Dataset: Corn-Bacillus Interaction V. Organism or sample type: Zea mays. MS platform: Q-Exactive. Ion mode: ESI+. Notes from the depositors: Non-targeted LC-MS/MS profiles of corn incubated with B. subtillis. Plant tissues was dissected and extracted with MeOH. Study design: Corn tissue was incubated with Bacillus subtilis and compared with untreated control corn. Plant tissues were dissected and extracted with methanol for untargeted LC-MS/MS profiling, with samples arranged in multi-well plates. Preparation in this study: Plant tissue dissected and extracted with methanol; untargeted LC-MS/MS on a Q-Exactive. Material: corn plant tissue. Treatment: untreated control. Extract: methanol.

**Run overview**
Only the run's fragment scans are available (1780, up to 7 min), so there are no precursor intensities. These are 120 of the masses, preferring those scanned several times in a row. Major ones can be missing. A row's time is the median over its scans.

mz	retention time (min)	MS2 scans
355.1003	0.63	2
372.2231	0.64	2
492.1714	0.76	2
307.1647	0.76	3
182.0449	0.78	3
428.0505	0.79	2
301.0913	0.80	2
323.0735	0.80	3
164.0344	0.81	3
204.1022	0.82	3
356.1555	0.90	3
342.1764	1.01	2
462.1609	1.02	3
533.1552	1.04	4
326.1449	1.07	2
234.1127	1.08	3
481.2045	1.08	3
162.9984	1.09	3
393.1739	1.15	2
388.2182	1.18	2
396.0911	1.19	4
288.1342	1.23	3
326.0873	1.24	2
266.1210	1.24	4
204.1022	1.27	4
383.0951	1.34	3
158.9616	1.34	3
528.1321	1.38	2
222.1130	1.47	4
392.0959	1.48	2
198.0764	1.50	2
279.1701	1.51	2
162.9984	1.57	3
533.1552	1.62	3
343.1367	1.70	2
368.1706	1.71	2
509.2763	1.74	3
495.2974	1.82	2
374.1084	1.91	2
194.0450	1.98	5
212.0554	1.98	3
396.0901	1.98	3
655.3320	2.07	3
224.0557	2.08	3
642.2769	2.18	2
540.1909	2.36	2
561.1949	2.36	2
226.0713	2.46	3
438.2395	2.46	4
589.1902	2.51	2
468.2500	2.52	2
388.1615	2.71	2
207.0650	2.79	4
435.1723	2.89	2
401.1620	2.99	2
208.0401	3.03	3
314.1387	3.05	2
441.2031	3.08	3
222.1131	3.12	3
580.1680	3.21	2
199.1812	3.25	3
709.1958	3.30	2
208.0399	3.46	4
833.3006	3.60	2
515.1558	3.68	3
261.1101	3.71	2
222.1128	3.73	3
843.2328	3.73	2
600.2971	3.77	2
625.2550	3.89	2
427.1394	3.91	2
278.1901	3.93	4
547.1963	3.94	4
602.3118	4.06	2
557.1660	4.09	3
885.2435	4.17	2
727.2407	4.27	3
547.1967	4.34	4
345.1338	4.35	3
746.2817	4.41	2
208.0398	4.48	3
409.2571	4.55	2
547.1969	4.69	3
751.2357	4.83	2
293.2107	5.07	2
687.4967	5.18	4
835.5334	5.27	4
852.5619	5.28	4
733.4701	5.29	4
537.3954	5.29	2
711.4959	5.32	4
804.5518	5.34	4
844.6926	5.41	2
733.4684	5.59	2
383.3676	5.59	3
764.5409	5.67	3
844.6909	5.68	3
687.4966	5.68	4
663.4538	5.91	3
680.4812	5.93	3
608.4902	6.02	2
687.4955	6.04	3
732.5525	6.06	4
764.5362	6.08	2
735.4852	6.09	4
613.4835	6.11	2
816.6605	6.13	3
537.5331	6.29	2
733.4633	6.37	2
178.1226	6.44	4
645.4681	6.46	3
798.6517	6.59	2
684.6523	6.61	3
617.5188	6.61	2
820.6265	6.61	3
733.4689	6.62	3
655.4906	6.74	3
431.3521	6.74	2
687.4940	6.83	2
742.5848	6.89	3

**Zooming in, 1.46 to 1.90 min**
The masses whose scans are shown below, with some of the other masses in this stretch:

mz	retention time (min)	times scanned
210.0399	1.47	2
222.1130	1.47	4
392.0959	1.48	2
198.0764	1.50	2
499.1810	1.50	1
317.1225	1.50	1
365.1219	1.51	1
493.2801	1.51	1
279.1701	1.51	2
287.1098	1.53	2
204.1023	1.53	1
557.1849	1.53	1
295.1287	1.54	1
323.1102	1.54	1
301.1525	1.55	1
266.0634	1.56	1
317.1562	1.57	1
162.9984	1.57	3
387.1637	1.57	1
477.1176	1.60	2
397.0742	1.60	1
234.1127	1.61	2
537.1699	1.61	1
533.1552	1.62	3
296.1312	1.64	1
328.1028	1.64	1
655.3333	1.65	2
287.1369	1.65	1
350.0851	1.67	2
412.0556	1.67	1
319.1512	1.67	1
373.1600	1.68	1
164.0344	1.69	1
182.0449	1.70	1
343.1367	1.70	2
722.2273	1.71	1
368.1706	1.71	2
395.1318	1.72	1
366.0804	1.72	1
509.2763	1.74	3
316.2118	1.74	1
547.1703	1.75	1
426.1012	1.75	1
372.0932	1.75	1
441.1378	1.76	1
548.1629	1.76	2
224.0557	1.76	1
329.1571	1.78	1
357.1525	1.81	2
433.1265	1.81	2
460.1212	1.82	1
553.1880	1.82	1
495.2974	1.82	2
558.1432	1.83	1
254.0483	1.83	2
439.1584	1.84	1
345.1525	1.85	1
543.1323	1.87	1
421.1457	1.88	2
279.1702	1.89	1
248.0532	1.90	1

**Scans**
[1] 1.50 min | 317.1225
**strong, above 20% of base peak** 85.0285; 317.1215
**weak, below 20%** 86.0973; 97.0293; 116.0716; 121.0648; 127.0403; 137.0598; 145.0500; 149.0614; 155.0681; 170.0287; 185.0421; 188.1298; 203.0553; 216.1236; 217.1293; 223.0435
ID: Losses from the precursor: C6H12O6 to 137.0598. Low-mass fragments fit 121.0648 C8H9O+, 85.0285 C4H5O2+. Formula: undetermined. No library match.

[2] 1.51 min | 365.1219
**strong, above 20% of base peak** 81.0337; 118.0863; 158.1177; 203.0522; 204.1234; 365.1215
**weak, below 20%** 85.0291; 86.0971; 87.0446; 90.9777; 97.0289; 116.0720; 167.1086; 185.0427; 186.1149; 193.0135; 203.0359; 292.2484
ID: Tentative composition C16H22NaO8+. A better scan would help confirm this.

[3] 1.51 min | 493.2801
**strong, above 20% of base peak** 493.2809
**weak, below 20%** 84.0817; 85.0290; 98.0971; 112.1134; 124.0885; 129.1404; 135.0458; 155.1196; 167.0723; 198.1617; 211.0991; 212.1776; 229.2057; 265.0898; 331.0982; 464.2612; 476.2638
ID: The ion is C28H37N4O4+. A better scan would help confirm this.

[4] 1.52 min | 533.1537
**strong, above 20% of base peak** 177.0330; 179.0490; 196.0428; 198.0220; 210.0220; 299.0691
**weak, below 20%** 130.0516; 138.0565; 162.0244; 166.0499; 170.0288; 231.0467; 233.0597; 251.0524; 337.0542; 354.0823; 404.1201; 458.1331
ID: Ion C20H29N4O11S+, likely [M+H]+ of C20H28N4O11S; structure open.
Peaks:
  m/z 162.0244 C8H6N2S+•
  m/z 166.0499 C8H8NO3+
  m/z 170.0288 C3H8NO7+
  m/z 196.0428 C9H10NO2S+
  m/z 198.0220 C8H8NO3S+
  m/z 210.0220 C9H8NO3S+
  m/z 251.0524 C16H11OS+
  m/z 299.0691 C12H15N2O5S+
  m/z 404.1201 C16H22NO11+ loss of C4H7N3S
  m/z 458.1331 C14H26N4O11S+•

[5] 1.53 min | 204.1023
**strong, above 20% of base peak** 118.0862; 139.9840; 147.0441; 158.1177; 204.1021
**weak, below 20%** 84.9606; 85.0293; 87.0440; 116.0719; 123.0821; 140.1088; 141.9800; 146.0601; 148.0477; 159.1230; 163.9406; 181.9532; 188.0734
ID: The ion is C12H14NO2+. A better scan would help confirm this.

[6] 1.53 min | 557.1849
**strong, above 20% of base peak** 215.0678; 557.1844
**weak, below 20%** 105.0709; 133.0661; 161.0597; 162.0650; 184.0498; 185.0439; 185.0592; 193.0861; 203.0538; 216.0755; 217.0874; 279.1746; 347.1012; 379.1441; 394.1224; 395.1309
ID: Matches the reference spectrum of 3-[4-(beta-D-Glucopyranosyloxy)-3,5-dimethoxyphenyl]-2-propen-1-yl beta-D-glucopyranoside. Formula C23H34O14, ion [M+Na]+, structure COc1cc(C=CCOC2OC(CO)C(O)C(O)C2O)cc(OC)c1OC1OC(CO)C(O)C(O)C1O. Regioisomers cannot be ruled out by MS2.
Peaks:
  m/z 105.0709 C8H9+
  m/z 161.0597 C10H9O2+
  m/z 184.0498 C10H9NaO2+•
  m/z 193.0861 C11H13O3+
  m/z 215.0678 C11H12NaO3+
  m/z 216.0755 C11H13NaO3+•
  m/z 379.1441 C12H27O13+ loss of C11H7NaO
  m/z 394.1224 C17H23NaO9+•
  m/z 395.1309 C17H24NaO9+ loss of C6H10O5
  m/z 557.1844 C23H34NaO14+ precursor

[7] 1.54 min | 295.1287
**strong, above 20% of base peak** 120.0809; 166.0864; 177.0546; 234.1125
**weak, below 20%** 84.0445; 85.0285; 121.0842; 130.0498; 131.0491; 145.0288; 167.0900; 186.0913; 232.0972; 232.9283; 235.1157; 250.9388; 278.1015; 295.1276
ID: [M+H]+ of C14H18N2O5, probably Glutamylphenylalanine, NC(CCC(=O)NC(Cc1ccccc1)C(=O)O)C(=O)O.
Candidates for C14H18N2O5 [M+H]+, with the chance of each:
  Glutamylphenylalanine, NC(CCC(=O)NC(Cc1ccccc1)C(=O)O)C(=O)O, p=0.72
  other, p=0.28
Peaks:
  m/z 84.0445 C4H6NO+
  m/z 85.0285 C4H5O2+
  m/z 120.0809 C8H10N+ phenylalanine immonium
  m/z 130.0498 C5H8NO3+ from *C(=O)CCC(N)C(=O)O
  m/z 166.0864 C9H12NO2+ from *NC(Cc1ccccc1)C(=O)O
  m/z 177.0546 C10H9O3+ loss of C4H10N2O2
  m/z 186.0913 C12H12NO+ loss of C2H7NO4
  m/z 232.0972 C13H14NO3+ loss of CH5NO2
  m/z 234.1125 C13H16NO3+ loss of CH3NO2
  m/z 278.1015 C14H16NO5+ loss of NH3
  m/z 295.1276 C14H19N2O5+ precursor

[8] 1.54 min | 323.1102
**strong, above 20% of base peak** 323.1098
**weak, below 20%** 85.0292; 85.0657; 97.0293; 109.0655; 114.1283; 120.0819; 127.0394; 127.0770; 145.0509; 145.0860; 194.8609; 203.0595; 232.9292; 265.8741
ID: Low-mass fragments fit 145.0860 C7H13O3+, 145.0509 C7H5N4+, 127.0394 C6H7O3+, 114.1283 C7H16N+, 109.0655 C7H9O+. Formula: undetermined. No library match.

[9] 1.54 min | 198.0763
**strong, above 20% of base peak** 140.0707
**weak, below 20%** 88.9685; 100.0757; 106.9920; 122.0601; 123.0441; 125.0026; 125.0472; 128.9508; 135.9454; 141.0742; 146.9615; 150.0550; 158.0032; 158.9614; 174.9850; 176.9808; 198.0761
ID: Ion C9H12NO4+, likely [M+H]+ of C9H11NO4; structure open. A better scan would help confirm this.
Peaks:
  m/z 100.0757 C5H10NO+ loss of C4H2O3
  m/z 122.0601 C7H8NO+ loss of C2H4O3
  m/z 123.0441 C7H7O2+ loss of C2H5NO2
  m/z 140.0707 C7H10NO2+ loss of C2H2O2
  m/z 150.0550 C8H8NO2+ loss of CH4O2
  m/z 198.0761 C9H12NO4+ precursor

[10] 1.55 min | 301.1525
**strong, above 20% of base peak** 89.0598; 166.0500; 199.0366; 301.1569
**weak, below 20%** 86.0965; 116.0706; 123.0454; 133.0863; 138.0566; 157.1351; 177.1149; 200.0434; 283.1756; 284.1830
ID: Low-mass fragments fit 133.0863 C6H13O3+, 116.0706 C5H10NO2+, 89.0598 C4H9O2+, 86.0965 C5H12N+. Possible markers: 89.0598 (polyethylene glycol unit), 86.0965 (leucine or isoleucine immonium). Formula candidates: C10H26N2O6P+, score 0.08. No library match.

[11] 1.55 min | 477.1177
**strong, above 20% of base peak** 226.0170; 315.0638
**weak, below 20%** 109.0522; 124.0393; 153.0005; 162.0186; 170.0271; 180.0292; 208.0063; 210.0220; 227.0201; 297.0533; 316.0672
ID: Ion C18H25N2O11S+, likely [M+H]+ of C18H24N2O11S; structure open.
Peaks:
  m/z 124.0393 C6H6NO2+
  m/z 170.0271 C7H8NO2S+
  m/z 180.0292 C8H6NO4+
  m/z 208.0063 C9H6NO3S+
  m/z 210.0220 C9H8NO3S+
  m/z 226.0170 C9H8NO4S+
  m/z 297.0533 C12H13N2O5S+ loss of C6H12O6
  m/z 315.0638 C12H15N2O6S+ loss of C6H10O5

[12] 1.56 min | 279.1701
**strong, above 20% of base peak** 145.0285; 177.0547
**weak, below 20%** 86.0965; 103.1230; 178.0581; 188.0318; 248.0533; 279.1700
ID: Tentatively Feruloylcadaverine, COc1cc(C=CC(=O)NCCCCCN)ccc1O (C15H22N2O3, [M+H]+).
Candidates for C15H22N2O3 [M+H]+, with the chance of each:
  Feruloylcadaverine, COc1cc(C=CC(=O)NCCCCCN)ccc1O, p=0.66
  other, p=0.34
Peaks:
  m/z 86.0965 C5H12N+ loss of C10H11NO3
  m/z 103.1230 C5H15N2+ loss of C10H8O3
  m/z 145.0285 C9H5O2+
  m/z 177.0547 C10H9O3+ loss of C5H14N2
  m/z 279.1700 C15H23N2O3+ precursor

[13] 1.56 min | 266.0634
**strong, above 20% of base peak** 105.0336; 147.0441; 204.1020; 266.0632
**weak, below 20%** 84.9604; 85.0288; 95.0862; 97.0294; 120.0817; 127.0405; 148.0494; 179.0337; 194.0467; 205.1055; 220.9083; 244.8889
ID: Tentative composition C10H13NNaO6+. Another ion of the same compound would help confirm this.

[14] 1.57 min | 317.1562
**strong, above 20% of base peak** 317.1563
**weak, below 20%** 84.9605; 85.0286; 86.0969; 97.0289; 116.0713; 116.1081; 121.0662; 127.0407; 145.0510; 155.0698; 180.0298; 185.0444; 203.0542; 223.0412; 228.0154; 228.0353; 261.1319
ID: Low-mass fragments fit 145.0510 C7H5N4+, 116.0713 C5H10NO2+, 97.0289 C5H5O2+, 86.0969 C5H12N+, 85.0286 C4H5O2+. Possible markers: 86.0969 (leucine or isoleucine immonium). Formula: undetermined. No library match.

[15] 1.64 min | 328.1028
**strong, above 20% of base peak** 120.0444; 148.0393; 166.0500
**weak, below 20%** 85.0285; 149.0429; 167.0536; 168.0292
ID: Level 3: related to the [M+H]+ ion of 2-phenyl-2-[(2S,3R,4S,5S,6R)-3,4,5-trihydroxy-6-(hydroxymethyl)oxan-2-yl]oxyacetamide, NC(=O)C(OC1OC(CO)C(O)C(O)C1O)c1ccccc1, with +O -H2 (+13.9793 Da). Formula C14H17NO8, [M+H]+. Most simply CH2 oxidized to a carbonyl, position undetermined. Treat the relationship as a lead only.
Peaks:
  m/z 85.0285 C4H5O2+
  m/z 120.0444 C7H6NO+
  m/z 148.0393 C8H6NO2+ loss of C6H12O6
  m/z 166.0500 C8H8NO3+ loss of C6H10O5

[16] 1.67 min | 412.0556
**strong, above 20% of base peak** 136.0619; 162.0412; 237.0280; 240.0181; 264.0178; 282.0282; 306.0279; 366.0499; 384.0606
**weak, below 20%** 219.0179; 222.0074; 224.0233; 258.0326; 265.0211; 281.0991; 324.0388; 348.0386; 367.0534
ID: Losses from the precursor: CO to 384.0606, CH2O2 to 366.0499, CH2O2 + H2O to 348.0386. Formula candidates: C14H14N5O8S+, score 0.55. Top candidate: [M+H]+ of C14H13N5O8S. If C14H14N5O8S+: assigned product ions: 384.0606 C13H14N5O7S+, 366.0499 C13H12N5O6S+, 348.0386 C13H10N5O5S+, 324.0388 C11H10N5O5S+, 306.0279 C10H12NO8S+, 258.0326 C12H8N3O2S+, 162.0412 C6H4N5O+, 136.0619 C5H6N5+. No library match.

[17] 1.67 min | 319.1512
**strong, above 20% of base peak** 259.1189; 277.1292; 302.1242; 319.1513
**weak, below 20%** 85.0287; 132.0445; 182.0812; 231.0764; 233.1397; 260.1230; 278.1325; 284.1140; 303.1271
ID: Tentative composition C14H19N6O3+.
Peaks:
  m/z 182.0812 C9H12NO3+ loss of C5H7N5
  m/z 231.0764 C12H11N2O3+ loss of C2H8N4
  m/z 233.1397 C12H17N4O+ loss of C2H2N2O2
  m/z 259.1189 C13H15N4O2+ loss of CH4N2O
  m/z 277.1292 C13H17N4O3+ loss of CH2N2
  m/z 302.1242 C14H16N5O3+ loss of NH3
  m/z 319.1513 C14H19N6O3+ precursor

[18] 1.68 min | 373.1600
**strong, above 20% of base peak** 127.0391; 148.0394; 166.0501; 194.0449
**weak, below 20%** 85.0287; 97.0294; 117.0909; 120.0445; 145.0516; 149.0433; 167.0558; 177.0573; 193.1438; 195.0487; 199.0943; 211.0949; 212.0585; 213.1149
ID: Low-mass fragments fit 127.0391 C6H7O3+, 117.0909 C6H13O2+, 85.0287 C4H5O2+. Formula: undetermined. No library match.

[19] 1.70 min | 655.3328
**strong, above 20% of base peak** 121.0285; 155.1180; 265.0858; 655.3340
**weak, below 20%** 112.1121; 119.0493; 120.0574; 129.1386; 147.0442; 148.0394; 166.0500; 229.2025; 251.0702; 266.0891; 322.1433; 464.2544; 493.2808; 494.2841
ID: Ion C34H47N4O9+, likely [M+H]+ of C34H46N4O9; structure open.
Peaks:
  m/z 112.1121 C7H14N+
  m/z 119.0493 C8H7O+
  m/z 120.0574 C8H8O+•
  m/z 121.0285 C7H5O2+
  m/z 129.1386 C7H17N2+
  m/z 147.0442 C9H7O2+
  m/z 148.0394 C8H6NO2+
  m/z 155.1180 C8H15N2O+
  m/z 166.0500 C8H8NO3+
  m/z 229.2025 C11H25N4O+
  m/z 251.0702 C16H11O3+
  m/z 265.0858 C17H13O3+
  m/z 322.1433 C20H20NO3+
  m/z 464.2544 C27H34N3O4+ loss of C7H13NO5
  m/z 493.2808 C28H37N4O4+ loss of C6H10O5
  m/z 655.3340 C34H47N4O9+ precursor

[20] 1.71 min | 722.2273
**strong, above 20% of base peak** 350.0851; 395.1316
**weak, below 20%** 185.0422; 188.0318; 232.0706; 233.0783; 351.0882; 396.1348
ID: Tentative composition C31H41NNaO17+.
Peaks:
  m/z 185.0422 C6H10NaO5+
  m/z 188.0318 C8H7NNaO3+
  m/z 233.0783 C11H14NaO4+
  m/z 350.0851 C14H17NNaO8+
  m/z 395.1316 C17H24NaO9+

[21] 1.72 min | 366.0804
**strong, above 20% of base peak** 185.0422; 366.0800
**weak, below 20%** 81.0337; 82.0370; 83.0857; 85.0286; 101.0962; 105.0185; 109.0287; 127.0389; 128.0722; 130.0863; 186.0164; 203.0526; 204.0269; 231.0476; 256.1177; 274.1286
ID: Ion C14H17NNaO9+, likely [M+Na]+ of C14H17NO9; structure open. A better scan would help confirm this.
Peaks:
  m/z 81.0337 C5H5O+
  m/z 83.0857 C6H11+
  m/z 85.0286 C4H5O2+
  m/z 101.0962 C6H13O+
  m/z 105.0185 C3H5O4+
  m/z 109.0287 C6H5O2+
  m/z 127.0389 C6H7O3+
  m/z 130.0863 C6H12NO2+
  m/z 185.0422 C6H10NaO5+ loss of C8H7NO4
  m/z 186.0164 C8H5NNaO3+ loss of C6H12O6
  m/z 203.0526 C6H12NaO6+ loss of C8H5NO3
  m/z 204.0269 C8H7NNaO4+ loss of C6H10O5
  m/z 231.0476 C7H12NaO7+ loss of C7H5NO2
  m/z 366.0800 C14H17NNaO9+ precursor

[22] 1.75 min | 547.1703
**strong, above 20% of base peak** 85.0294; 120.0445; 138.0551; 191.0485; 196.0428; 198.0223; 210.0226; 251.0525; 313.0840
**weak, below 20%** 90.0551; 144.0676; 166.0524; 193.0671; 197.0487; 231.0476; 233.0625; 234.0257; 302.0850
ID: Tentative composition C21H31N4O11S+.
Peaks:
  m/z 85.0294 C4H5O2+
  m/z 90.0551 C3H8NO2+
  m/z 120.0445 C7H6NO+
  m/z 138.0551 C7H8NO2+
  m/z 144.0676 C9H8N2+•
  m/z 193.0671 C9H11N3S+•
  m/z 196.0428 C9H10NO2S+
  m/z 198.0223 C8H8NO3S+
  m/z 210.0226 C9H8NO3S+
  m/z 231.0476 C13H11O2S+
  m/z 251.0525 C16H11OS+
  m/z 302.0850 C16H16NO3S+

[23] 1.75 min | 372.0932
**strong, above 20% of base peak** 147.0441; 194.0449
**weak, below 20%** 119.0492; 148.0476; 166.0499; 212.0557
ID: Tentative composition C15H18NO10+.
Peaks:
  m/z 119.0492 C8H7O+
  m/z 147.0441 C9H7O2+
  m/z 166.0499 C8H8NO3+
  m/z 194.0449 C9H8NO4+ loss of C6H10O6

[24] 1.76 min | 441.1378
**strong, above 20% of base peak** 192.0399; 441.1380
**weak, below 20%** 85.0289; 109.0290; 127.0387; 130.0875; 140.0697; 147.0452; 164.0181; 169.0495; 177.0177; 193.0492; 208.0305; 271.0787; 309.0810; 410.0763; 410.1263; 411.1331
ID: Ion C18H26NaO11+, likely [M+Na]+ of C18H26O11; structure open.
Peaks:
  m/z 85.0289 C4H5O2+
  m/z 109.0290 C6H5O2+
  m/z 127.0387 C6H7O3+
  m/z 169.0495 C8H9O4+
  m/z 177.0177 C9H5O4+
  m/z 192.0399 C8H9NaO4+•
  m/z 193.0492 C10H9O4+
  m/z 271.0787 C10H16NaO7+ loss of C8H10O4
  m/z 309.0810 C11H17O10+ loss of C7H9NaO
  m/z 441.1380 C18H26NaO11+ precursor

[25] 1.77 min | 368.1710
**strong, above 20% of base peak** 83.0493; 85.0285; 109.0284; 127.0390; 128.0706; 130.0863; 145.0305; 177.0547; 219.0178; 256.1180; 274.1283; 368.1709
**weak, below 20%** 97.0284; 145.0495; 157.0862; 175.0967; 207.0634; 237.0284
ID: Tentative composition C18H26NO7+. A better scan would help confirm this.
Peaks:
  m/z 83.0493 C5H7O+
  m/z 85.0285 C4H5O2+
  m/z 97.0284 C5H5O2+
  m/z 109.0284 C6H5O2+
  m/z 127.0390 C6H7O3+
  m/z 128.0706 C6H10NO2+
  m/z 130.0863 C6H12NO2+
  m/z 145.0495 C6H9O4+
  m/z 157.0862 C8H13O3+
  m/z 175.0967 C8H15O4+ loss of C10H11NO3
  m/z 177.0547 C10H9O3+ loss of C8H17NO4
  m/z 256.1180 C12H18NO5+ loss of C6H8O2
  m/z 274.1283 C12H20NO6+ loss of C6H6O
  m/z 368.1709 C18H26NO7+ precursor

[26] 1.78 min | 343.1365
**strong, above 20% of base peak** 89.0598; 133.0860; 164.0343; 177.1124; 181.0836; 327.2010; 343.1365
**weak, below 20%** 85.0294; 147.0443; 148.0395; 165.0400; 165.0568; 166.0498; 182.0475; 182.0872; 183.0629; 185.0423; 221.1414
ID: Losses from the precursor: C6H10O5 to 181.0836. Low-mass fragments fit 133.0860 C6H13O3+, 89.0598 C4H9O2+. Possible markers: 133.0860 (polyethylene glycol unit), 89.0598 (polyethylene glycol unit). Formula: undetermined. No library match.

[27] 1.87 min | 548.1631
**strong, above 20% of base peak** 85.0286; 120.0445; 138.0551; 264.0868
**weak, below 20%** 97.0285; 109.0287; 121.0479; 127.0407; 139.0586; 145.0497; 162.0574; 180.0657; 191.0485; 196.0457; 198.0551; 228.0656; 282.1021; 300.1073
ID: Low-mass fragments fit 145.0497 C6H9O4+, 138.0551 C7H8NO2+, 109.0287 C6H5O2+, 97.0285 C5H5O2+, 85.0286 C4H5O2+. Formula: undetermined. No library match.

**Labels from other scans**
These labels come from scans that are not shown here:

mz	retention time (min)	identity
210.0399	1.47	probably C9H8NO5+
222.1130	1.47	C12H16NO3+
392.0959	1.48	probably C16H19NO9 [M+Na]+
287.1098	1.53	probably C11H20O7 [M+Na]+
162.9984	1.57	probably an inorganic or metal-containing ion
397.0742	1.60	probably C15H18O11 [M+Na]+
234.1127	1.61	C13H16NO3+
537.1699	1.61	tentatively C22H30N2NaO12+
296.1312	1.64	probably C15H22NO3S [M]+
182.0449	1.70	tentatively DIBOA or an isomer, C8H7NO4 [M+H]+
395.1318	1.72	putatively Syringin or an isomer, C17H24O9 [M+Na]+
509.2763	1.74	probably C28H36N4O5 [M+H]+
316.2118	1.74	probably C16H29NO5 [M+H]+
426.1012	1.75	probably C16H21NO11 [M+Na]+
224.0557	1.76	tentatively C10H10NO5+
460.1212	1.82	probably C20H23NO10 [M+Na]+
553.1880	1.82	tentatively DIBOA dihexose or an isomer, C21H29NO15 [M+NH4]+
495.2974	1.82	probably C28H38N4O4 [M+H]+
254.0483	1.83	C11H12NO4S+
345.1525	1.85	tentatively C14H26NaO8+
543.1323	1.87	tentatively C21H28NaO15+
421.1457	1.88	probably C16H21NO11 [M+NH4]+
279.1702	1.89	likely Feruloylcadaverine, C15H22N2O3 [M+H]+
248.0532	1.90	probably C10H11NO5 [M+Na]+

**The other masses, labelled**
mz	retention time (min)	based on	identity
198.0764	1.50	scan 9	probably C9H11NO4 [M+H]+
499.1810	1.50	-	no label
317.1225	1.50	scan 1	no label
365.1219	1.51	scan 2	tentatively C16H22NaO8+
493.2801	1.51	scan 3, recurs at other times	probably C28H37N4O4+ (perhaps background, or a peak's tail)
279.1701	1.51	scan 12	tentatively Feruloylcadaverine, C15H22N2O3 [M+H]+
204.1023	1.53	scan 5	probably C12H14NO2+
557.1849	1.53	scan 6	putatively 3-[4-(beta-D-Glucopyranosyloxy)-3,5-dimethoxyphenyl]-2-propen-1-yl beta-D-glucopyranoside or an isomer, C23H34O14 [M+Na]+
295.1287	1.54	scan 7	likely Glutamylphenylalanine, C14H18N2O5 [M+H]+
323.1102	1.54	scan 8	no label
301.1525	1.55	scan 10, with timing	probably [M+Na]+ of the molecule that gives 279.1701 (tentatively Feruloylcadaverine)
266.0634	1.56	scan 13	tentatively C10H13NNaO6+
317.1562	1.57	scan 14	no label
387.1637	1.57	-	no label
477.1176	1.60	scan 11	probably C18H24N2O11S [M+H]+
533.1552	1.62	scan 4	probably C20H28N4O11S [M+H]+
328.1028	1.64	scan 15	probably C14H17NO8 [M+H]+
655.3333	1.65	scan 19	probably C34H46N4O9 [M+H]+
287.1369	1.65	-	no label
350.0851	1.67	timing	probably [M+Na]+ of the molecule that gives 328.1028 (C14H17NO8)
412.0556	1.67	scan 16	no label
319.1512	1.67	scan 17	tentatively C14H19N6O3+
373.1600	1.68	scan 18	no label
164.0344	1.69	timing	probably [M+H-H2O]+ of the molecule that gives 182.0449 (tentatively DIBOA or an isomer)
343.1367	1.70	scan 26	no label
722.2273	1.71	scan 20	tentatively C31H41NNaO17+
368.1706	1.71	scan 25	tentatively C18H26NO7+
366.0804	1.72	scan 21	probably C14H17NO9 [M+Na]+
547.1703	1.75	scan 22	tentatively C21H31N4O11S+
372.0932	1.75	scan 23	tentatively C15H18NO10+
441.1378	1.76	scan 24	probably C18H26O11 [M+Na]+
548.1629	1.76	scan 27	no label
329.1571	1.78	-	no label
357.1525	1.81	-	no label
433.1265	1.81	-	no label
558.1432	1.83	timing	probably [M+Na]+ of the molecule that gives 553.1880 (tentatively DIBOA dihexose or an isomer)
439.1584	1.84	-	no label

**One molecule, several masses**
- At 1.51 min, 2 masses probably come from one molecule, tentatively Feruloylcadaverine (C15H22N2O3): 279.1701 [M+H]+ and 301.1525 [M+Na]+.
- At 1.64 min, 2 masses probably come from one molecule, C14H17NO8: 328.1028 [M+H]+ and 350.0851 [M+Na]+.
- At 1.70 min, 2 masses probably come from one molecule, tentatively DIBOA or an isomer (C8H7NO4): 182.0449 [M+H]+ and 164.0344 [M+H-H2O]+.
- At 1.82 min, 2 masses probably come from one molecule, tentatively DIBOA dihexose or an isomer (C21H29NO15): 553.1880 [M+NH4]+ and 558.1432 [M+Na]+.